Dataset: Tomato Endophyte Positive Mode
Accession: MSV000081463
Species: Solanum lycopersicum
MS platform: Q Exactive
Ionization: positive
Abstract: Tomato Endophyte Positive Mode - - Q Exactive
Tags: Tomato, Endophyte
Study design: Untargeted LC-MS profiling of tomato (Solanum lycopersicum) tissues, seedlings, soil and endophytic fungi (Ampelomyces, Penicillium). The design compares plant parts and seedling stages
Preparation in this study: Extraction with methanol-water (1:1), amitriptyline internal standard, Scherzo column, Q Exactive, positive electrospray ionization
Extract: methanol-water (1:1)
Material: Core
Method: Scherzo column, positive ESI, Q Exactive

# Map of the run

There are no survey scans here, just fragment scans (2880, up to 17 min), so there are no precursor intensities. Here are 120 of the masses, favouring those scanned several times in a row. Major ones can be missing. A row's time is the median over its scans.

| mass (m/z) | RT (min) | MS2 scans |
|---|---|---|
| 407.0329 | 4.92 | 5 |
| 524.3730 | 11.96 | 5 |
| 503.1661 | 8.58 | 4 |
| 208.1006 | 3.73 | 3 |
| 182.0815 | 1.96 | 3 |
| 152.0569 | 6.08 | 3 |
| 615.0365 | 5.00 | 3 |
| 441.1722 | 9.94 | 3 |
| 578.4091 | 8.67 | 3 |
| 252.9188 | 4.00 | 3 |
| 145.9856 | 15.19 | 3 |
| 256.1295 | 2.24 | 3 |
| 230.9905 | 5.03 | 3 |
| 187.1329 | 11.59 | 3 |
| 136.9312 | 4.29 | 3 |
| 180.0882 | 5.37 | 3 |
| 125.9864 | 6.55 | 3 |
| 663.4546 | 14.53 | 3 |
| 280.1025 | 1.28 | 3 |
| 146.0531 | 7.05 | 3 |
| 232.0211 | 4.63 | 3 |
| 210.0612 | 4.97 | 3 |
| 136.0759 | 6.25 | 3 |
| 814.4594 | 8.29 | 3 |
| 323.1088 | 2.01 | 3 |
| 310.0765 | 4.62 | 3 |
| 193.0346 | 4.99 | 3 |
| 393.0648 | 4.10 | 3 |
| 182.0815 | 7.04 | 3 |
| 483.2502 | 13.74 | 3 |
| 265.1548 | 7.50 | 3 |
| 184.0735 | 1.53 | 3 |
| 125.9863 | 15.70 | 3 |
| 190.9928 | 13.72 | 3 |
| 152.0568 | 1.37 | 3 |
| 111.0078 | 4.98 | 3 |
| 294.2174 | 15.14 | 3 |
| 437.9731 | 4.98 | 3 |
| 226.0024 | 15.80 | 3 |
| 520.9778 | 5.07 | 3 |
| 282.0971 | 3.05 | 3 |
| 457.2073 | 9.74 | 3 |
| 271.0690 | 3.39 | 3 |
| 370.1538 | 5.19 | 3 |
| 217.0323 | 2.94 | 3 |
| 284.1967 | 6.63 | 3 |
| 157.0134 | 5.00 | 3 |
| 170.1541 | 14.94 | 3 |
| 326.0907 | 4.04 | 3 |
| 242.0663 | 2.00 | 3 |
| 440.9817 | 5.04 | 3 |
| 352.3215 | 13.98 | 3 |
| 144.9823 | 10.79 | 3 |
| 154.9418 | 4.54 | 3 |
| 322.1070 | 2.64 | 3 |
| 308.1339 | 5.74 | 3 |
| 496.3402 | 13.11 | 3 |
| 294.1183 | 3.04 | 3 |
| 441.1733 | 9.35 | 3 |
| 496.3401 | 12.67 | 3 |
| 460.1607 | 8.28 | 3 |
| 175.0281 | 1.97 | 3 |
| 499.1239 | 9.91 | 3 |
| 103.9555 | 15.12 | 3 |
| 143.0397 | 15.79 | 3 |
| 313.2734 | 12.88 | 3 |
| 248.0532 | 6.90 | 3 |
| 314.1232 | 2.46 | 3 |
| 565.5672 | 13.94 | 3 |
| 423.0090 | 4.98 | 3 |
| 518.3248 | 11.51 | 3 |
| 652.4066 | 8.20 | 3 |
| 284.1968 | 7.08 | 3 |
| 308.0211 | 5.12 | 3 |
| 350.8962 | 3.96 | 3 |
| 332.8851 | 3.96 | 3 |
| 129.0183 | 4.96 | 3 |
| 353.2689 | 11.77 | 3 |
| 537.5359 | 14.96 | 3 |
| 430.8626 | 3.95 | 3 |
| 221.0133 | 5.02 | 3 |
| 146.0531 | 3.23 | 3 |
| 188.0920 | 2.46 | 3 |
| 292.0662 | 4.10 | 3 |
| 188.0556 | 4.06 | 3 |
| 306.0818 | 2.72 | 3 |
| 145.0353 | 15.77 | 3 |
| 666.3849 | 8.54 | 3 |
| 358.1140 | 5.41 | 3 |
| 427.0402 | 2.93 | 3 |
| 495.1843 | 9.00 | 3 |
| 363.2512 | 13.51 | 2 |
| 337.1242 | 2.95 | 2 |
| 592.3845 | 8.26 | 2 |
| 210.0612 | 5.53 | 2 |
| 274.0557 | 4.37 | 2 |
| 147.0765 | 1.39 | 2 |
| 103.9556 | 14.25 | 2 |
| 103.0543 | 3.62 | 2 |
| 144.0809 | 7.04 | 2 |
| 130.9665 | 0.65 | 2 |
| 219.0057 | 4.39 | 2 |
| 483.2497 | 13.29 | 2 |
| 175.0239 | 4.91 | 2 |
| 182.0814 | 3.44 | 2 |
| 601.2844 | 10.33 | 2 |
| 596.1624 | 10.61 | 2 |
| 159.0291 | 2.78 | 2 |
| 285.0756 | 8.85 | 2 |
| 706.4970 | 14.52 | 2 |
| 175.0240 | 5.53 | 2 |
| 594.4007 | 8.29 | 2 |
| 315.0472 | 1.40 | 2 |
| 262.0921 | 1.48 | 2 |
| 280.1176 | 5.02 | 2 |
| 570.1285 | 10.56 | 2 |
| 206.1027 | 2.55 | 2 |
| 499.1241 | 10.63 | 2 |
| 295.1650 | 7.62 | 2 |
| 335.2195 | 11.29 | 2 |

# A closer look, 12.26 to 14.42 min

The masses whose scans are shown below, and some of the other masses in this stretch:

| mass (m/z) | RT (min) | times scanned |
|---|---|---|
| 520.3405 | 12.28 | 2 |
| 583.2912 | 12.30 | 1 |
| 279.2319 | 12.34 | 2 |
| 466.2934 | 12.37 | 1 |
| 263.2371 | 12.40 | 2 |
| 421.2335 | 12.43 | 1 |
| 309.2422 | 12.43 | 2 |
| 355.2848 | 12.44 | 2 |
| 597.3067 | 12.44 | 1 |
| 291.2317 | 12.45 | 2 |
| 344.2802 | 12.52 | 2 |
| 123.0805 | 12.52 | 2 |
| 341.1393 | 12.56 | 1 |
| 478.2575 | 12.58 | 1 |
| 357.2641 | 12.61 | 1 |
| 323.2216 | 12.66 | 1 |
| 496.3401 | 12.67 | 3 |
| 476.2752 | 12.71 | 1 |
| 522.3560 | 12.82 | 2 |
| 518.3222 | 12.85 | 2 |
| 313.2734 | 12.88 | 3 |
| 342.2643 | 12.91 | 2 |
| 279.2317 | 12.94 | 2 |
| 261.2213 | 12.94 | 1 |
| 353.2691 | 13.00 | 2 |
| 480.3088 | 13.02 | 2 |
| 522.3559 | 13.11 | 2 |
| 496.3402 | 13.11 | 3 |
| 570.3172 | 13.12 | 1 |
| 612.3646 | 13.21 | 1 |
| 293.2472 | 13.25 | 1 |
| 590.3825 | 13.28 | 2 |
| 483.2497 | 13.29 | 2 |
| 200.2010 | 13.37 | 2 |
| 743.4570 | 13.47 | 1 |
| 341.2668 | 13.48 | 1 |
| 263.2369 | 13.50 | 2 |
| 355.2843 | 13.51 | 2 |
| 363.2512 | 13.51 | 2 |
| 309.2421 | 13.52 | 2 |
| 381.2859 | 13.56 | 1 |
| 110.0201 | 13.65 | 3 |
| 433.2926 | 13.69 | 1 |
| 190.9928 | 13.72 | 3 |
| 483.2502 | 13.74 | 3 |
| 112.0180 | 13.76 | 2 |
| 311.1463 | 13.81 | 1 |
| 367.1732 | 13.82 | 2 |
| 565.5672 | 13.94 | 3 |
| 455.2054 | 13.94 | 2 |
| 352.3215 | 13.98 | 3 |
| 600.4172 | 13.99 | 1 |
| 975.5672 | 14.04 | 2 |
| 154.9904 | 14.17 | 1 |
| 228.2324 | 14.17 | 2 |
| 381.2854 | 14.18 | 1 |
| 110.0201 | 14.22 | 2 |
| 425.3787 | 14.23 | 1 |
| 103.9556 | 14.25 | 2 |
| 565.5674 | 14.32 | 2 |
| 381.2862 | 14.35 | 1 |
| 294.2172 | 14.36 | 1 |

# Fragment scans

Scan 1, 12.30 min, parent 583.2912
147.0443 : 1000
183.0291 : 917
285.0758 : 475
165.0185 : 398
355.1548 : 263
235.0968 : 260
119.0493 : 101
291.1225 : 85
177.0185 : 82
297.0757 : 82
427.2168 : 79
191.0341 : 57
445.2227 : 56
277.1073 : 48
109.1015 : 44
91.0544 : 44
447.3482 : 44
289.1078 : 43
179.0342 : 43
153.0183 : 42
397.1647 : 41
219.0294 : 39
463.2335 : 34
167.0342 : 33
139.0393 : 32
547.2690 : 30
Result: Best ion formula, uncertain: C33H43O9+.

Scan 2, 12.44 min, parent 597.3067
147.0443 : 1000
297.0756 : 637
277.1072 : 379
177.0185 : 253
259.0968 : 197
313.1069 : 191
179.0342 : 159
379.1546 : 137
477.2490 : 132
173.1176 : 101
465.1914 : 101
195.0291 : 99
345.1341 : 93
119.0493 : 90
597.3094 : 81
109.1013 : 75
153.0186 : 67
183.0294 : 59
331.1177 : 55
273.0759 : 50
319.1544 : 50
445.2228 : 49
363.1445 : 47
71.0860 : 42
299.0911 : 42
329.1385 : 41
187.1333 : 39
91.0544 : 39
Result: Ion C34H45O9+, likely [M+H]+ of C34H44O9; structure open.

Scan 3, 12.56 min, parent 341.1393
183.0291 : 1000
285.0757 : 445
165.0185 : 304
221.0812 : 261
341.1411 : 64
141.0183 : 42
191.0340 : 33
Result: Likely 6-Prenylnaringenin, CC(C)=CCc1c(O)cc2c(c1O)C(=O)CC(c1ccc(O)cc1)O2 or a close isomer (C20H20O5, [M+H]+). Likely class: Flavonoids.

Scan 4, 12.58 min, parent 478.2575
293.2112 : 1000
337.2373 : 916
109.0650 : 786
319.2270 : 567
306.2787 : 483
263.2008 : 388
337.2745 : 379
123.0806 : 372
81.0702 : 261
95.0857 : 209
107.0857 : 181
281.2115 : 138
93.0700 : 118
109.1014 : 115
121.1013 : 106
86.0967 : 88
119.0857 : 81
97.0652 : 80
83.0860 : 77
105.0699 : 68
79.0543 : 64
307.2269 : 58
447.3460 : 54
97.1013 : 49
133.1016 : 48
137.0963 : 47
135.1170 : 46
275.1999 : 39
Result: Ranked ion formulas (unconfirmed): C22H41NO8P+ 0.29. Neutral losses: C2H8NO4P to 337.2373. Low-mass fragments fit 123.0806 C8H11O+, 109.0650 C7H9O+, 107.0857 C8H11+, 95.0857 C7H11+, 81.0702 C6H9+.

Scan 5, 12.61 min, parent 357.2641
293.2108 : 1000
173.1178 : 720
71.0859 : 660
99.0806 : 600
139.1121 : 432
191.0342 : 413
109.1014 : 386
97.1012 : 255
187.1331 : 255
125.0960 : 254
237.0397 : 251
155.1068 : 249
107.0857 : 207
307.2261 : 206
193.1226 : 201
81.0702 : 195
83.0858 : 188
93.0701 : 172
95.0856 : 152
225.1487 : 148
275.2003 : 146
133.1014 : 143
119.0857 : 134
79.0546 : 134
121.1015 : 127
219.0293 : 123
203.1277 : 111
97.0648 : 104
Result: Best ion formula, uncertain: C20H37O5+. This ion alone may not settle the call.

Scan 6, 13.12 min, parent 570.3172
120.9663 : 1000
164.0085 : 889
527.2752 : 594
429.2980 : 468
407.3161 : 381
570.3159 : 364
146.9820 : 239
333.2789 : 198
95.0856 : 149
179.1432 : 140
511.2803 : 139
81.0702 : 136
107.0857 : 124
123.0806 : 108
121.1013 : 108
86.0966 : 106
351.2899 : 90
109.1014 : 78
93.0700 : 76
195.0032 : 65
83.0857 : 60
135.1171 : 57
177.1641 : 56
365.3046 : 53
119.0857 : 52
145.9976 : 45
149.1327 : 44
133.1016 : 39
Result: The ion is C27H50NNaO8P+. Likely class: Glycerophospholipids.

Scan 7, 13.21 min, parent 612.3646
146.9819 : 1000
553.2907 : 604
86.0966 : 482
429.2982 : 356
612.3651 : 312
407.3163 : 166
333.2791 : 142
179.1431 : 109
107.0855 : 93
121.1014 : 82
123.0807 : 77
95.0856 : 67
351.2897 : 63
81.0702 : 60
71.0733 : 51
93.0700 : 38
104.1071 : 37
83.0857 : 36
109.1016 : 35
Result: Probably PC 22:2, C30H56NO8P, as [M+Na]+.

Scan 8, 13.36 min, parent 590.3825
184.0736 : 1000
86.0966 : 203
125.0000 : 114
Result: Appears at about the same time as scan 7, and the two masses fit one molecule, C30H56NO8P, as [M+Na]+ there and [M+H]+ here. [M+H]+ of PC 22:2, C30H56NO8P.

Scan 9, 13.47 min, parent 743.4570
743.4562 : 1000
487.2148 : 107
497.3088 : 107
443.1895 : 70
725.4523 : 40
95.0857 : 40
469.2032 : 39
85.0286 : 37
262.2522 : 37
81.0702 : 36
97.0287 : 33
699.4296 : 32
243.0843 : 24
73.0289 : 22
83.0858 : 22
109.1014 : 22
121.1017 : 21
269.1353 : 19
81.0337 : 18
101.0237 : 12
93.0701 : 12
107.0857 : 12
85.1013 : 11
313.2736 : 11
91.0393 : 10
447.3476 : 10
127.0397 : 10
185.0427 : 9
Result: Low-mass fragments fit 97.0287 C5H5O2+, 95.0857 C7H11+, 85.0286 C4H5O2+, 81.0702 C6H9+, 73.0289 C3H5O2+.

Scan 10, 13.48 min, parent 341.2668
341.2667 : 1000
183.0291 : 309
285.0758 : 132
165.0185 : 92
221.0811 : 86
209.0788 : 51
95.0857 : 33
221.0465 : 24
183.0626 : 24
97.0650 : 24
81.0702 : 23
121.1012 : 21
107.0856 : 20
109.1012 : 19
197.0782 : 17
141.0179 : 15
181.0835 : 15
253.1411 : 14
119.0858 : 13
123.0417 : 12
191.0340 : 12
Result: The ion is C18H38NaO4+. This ion alone may not settle the call.

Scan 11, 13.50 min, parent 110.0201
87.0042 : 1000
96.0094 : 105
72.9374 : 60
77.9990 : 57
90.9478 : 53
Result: Likely inorganic or metal-containing ion.

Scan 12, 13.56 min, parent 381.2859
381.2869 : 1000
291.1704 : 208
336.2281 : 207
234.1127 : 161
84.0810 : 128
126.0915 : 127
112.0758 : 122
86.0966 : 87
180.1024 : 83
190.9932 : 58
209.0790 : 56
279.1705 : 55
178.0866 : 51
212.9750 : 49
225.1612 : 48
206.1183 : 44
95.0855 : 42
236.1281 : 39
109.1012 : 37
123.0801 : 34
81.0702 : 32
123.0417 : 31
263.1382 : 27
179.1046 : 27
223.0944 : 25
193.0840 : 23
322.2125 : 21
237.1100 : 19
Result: Ranked ion formulas (unconfirmed): C20H37N4O3+ 0.10. Neutral losses: C2H7N to 336.2281, C3H9N to 322.2125. Low-mass fragments fit 126.0915 C7H12NO+, 112.0758 C6H10NO+, 95.0855 C7H11+, 86.0966 C5H12N+, 84.0810 C5H10N+. Commonly read as 86.0966 (leucine or isoleucine immonium), 84.0810 (lysine or pipecolate immonium), though other structures fit.

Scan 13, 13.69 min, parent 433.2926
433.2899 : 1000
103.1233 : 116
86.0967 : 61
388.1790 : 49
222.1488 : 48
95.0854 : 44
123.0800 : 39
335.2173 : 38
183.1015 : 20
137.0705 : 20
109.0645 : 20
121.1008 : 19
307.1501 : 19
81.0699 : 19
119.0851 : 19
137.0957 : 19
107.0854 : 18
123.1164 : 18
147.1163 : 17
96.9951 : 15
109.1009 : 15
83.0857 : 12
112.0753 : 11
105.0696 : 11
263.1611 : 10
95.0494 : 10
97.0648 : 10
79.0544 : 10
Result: Low-mass fragments fit 121.1008 C9H13+, 103.1233 C5H15N2+, 95.0854 C7H11+, 86.0967 C5H12N+, 81.0699 C6H9+. Commonly read as 86.0967 (leucine or isoleucine immonium), though other structures fit.

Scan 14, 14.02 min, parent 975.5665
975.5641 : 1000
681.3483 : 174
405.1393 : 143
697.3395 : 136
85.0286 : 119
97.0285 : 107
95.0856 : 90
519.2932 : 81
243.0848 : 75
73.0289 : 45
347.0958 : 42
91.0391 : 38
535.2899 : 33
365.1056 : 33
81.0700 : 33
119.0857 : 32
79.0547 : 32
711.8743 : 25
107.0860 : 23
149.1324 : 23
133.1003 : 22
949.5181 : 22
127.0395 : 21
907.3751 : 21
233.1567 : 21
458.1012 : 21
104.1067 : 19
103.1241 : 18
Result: Low-mass fragments fit 97.0285 C5H5O2+, 95.0856 C7H11+, 91.0391 C3H7O3+, 85.0286 C4H5O2+, 73.0289 C3H5O2+.

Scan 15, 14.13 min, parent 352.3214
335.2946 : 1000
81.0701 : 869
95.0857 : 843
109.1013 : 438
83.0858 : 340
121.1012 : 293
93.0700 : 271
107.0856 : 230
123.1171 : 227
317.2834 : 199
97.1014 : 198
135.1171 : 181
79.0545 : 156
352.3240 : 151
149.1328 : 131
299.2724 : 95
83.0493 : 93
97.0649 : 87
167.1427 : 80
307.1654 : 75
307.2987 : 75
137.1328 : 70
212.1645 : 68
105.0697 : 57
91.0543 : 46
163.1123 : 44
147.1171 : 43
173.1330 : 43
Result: Tentatively the lipid FA 22:3 (C22H38O2, [M+NH4]+).

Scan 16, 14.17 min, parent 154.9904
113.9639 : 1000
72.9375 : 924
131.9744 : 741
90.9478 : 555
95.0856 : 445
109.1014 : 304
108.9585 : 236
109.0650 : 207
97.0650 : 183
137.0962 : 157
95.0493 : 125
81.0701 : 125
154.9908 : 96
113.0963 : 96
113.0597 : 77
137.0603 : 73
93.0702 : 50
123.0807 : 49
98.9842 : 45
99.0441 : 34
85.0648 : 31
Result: Likely inorganic or metal-containing ion.

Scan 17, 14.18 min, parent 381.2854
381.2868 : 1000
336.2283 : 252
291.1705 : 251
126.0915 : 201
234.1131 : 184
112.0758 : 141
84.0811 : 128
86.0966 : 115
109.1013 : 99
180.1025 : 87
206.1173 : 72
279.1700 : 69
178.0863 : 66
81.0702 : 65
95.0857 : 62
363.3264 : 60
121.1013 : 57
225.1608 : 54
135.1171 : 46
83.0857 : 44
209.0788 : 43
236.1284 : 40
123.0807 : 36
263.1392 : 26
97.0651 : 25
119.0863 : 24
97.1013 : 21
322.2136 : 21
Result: Neutral losses: C2H7N to 336.2283. Low-mass fragments fit 126.0915 C7H12NO+, 112.0758 C6H10NO+, 109.1013 C8H13+, 86.0966 C5H12N+, 84.0811 C5H10N+. Commonly read as 86.0966 (leucine or isoleucine immonium), 84.0811 (lysine or pipecolate immonium), though other structures fit.

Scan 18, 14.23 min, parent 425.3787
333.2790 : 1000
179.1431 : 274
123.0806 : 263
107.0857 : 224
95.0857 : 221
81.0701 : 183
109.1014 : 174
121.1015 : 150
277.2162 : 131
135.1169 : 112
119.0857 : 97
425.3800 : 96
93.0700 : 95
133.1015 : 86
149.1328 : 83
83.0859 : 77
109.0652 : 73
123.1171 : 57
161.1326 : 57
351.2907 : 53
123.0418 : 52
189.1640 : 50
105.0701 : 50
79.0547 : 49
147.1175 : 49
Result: The ion is C30H49O+.

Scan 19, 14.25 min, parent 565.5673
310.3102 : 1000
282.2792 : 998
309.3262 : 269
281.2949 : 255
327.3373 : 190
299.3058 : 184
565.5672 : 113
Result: Likely N-[2-(hexadecanoylamino)ethyl]octadecanamide, CCCCCCCCCCCCCCCCCC(=O)NCCNC(=O)CCCCCCCCCCCCCCC or a close isomer (C36H72N2O2, [M+H]+). Likely class: Fatty Acyls.

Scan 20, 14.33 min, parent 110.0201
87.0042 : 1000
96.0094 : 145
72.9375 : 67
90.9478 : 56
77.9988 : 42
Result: Likely inorganic or metal-containing ion.

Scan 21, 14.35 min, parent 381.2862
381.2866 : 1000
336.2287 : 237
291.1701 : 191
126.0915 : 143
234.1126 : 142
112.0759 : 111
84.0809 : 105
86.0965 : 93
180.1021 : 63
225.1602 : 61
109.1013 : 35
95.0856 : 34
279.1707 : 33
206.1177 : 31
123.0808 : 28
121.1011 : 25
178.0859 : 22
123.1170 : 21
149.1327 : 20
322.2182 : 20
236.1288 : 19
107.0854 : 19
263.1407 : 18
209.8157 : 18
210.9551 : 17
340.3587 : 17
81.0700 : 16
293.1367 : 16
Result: [M+H]+ of C20H36N4O3; best candidate, uncertain: CCCCN1C(=O)C(CC(=O)NCCCN(C)C)CC(C(=O)N(C)C)=C1C. This scan alone may not settle the call.
Possible structures for C20H36N4O3 [M+H]+ (probability): CCCCN1C(=O)C(CC(=O)NCCCN(C)C)CC(C(=O)N(C)C)=C1C: 0.50; something else: 0.50

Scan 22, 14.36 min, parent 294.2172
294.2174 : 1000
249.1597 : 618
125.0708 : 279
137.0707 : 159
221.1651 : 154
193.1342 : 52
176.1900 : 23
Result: Ranked ion formulas (unconfirmed): C16H28N3O2+ 0.68. Neutral losses: C2H7N to 249.1597.

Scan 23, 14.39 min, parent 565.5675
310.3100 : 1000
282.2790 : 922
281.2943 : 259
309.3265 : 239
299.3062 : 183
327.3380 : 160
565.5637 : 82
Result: Likely N-[2-(hexadecanoylamino)ethyl]octadecanamide, CCCCCCCCCCCCCCCCCC(=O)NCCNC(=O)CCCCCCCCCCCCCCC or a close isomer (C36H72N2O2, [M+H]+). Likely class: Fatty Acyls.

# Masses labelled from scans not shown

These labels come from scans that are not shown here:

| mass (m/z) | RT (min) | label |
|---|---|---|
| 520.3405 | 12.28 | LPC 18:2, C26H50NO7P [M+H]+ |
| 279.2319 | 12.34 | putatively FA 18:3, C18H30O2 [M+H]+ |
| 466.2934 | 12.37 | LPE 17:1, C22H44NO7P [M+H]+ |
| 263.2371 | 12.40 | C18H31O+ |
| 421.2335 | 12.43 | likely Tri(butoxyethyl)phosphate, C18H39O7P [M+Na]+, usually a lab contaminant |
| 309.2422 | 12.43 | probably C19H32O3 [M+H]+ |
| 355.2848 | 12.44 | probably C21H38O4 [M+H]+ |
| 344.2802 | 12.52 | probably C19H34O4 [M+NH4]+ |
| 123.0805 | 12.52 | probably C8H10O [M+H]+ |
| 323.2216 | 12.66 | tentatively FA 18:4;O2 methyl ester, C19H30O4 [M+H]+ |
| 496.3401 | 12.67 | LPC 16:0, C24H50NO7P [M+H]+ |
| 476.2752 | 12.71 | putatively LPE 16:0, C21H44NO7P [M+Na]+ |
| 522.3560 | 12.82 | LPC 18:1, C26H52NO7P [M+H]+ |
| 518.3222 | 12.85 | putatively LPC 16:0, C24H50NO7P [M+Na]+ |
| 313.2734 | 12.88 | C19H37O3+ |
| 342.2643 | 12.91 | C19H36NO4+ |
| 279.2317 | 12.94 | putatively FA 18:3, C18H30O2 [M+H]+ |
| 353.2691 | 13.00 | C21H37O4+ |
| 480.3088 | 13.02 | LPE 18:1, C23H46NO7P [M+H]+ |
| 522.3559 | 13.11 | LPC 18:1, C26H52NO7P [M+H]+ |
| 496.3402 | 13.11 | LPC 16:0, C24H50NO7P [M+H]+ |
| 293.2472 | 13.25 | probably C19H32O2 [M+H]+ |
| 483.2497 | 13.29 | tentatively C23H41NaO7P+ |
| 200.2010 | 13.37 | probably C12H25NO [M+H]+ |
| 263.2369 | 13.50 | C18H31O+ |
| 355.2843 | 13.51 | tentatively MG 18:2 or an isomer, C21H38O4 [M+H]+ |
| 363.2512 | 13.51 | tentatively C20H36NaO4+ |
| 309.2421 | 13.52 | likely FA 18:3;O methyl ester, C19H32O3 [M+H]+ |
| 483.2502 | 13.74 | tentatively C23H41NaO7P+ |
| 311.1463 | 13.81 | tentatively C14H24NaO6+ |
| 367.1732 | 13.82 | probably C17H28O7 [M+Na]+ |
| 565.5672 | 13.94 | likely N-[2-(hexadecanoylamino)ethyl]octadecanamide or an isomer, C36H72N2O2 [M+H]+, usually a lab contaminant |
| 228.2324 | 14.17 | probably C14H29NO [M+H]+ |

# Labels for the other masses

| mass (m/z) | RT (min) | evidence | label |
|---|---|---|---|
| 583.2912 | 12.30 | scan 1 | tentatively C33H43O9+ |
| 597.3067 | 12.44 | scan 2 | probably C34H44O9 [M+H]+ |
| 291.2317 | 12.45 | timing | probably [M+H-H2O]+ of the molecule that gives 309.2422 (C19H32O3) |
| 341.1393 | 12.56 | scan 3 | likely 6-Prenylnaringenin or an isomer, C20H20O5 [M+H]+ |
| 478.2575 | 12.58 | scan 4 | unassigned |
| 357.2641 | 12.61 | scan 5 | tentatively C20H37O5+ |
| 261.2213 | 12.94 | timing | probably [M+H-H2O]+ of the molecule that gives 279.2317 (putatively FA 18:3) |
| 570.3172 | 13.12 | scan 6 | C27H50NNaO8P+ |
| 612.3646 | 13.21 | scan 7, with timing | probably [M+Na]+ of the molecule that gives 590.3825 (PC 22:2) |
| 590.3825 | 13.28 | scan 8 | PC 22:2, C30H56NO8P [M+H]+ |
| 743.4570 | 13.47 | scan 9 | unassigned |
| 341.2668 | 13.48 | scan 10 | probably C18H38NaO4+ |
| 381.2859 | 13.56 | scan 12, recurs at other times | unassigned (perhaps background, or a peak's tail) |
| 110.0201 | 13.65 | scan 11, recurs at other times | probably an inorganic or metal-containing ion (perhaps background, or a peak's tail) |
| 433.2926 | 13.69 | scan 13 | unassigned |
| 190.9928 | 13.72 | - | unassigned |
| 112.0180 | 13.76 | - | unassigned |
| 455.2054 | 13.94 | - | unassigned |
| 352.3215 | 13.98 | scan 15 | tentatively FA 22:3, C22H38O2 [M+NH4]+ |
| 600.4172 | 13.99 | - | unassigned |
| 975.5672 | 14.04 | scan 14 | unassigned |
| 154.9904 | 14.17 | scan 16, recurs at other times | probably an inorganic or metal-containing ion (perhaps background, or a peak's tail) |
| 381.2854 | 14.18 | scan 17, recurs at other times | unassigned (perhaps background, or a peak's tail) |
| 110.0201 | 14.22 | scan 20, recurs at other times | probably an inorganic or metal-containing ion (perhaps background, or a peak's tail) |
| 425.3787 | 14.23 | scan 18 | C30H49O+ |
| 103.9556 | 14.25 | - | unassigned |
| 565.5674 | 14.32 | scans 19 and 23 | likely N-[2-(hexadecanoylamino)ethyl]octadecanamide or an isomer, C36H72N2O2 [M+H]+, usually a lab contaminant |
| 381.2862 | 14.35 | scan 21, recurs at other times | tentatively CCCCN1C(=O)C(CC(=O)NCCCN(C)C)CC(C(=O)N(C)C)=C1C, C20H36N4O3 [M+H]+ (perhaps background, or a peak's tail) |
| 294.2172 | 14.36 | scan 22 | unassigned |

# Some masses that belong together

- At 12.43 min, 2 masses probably come from one molecule, C19H32O3: 309.2422 [M+H]+ and 291.2317 [M+H-H2O]+.
- At 12.94 min, 2 masses probably come from one molecule, putatively FA 18:3 (C18H30O2): 279.2317 [M+H]+ and 261.2213 [M+H-H2O]+.
- At 13.28 min, 2 masses probably come from one molecule, PC 22:2 (C30H56NO8P): 590.3825 [M+H]+ and 612.3646 [M+Na]+.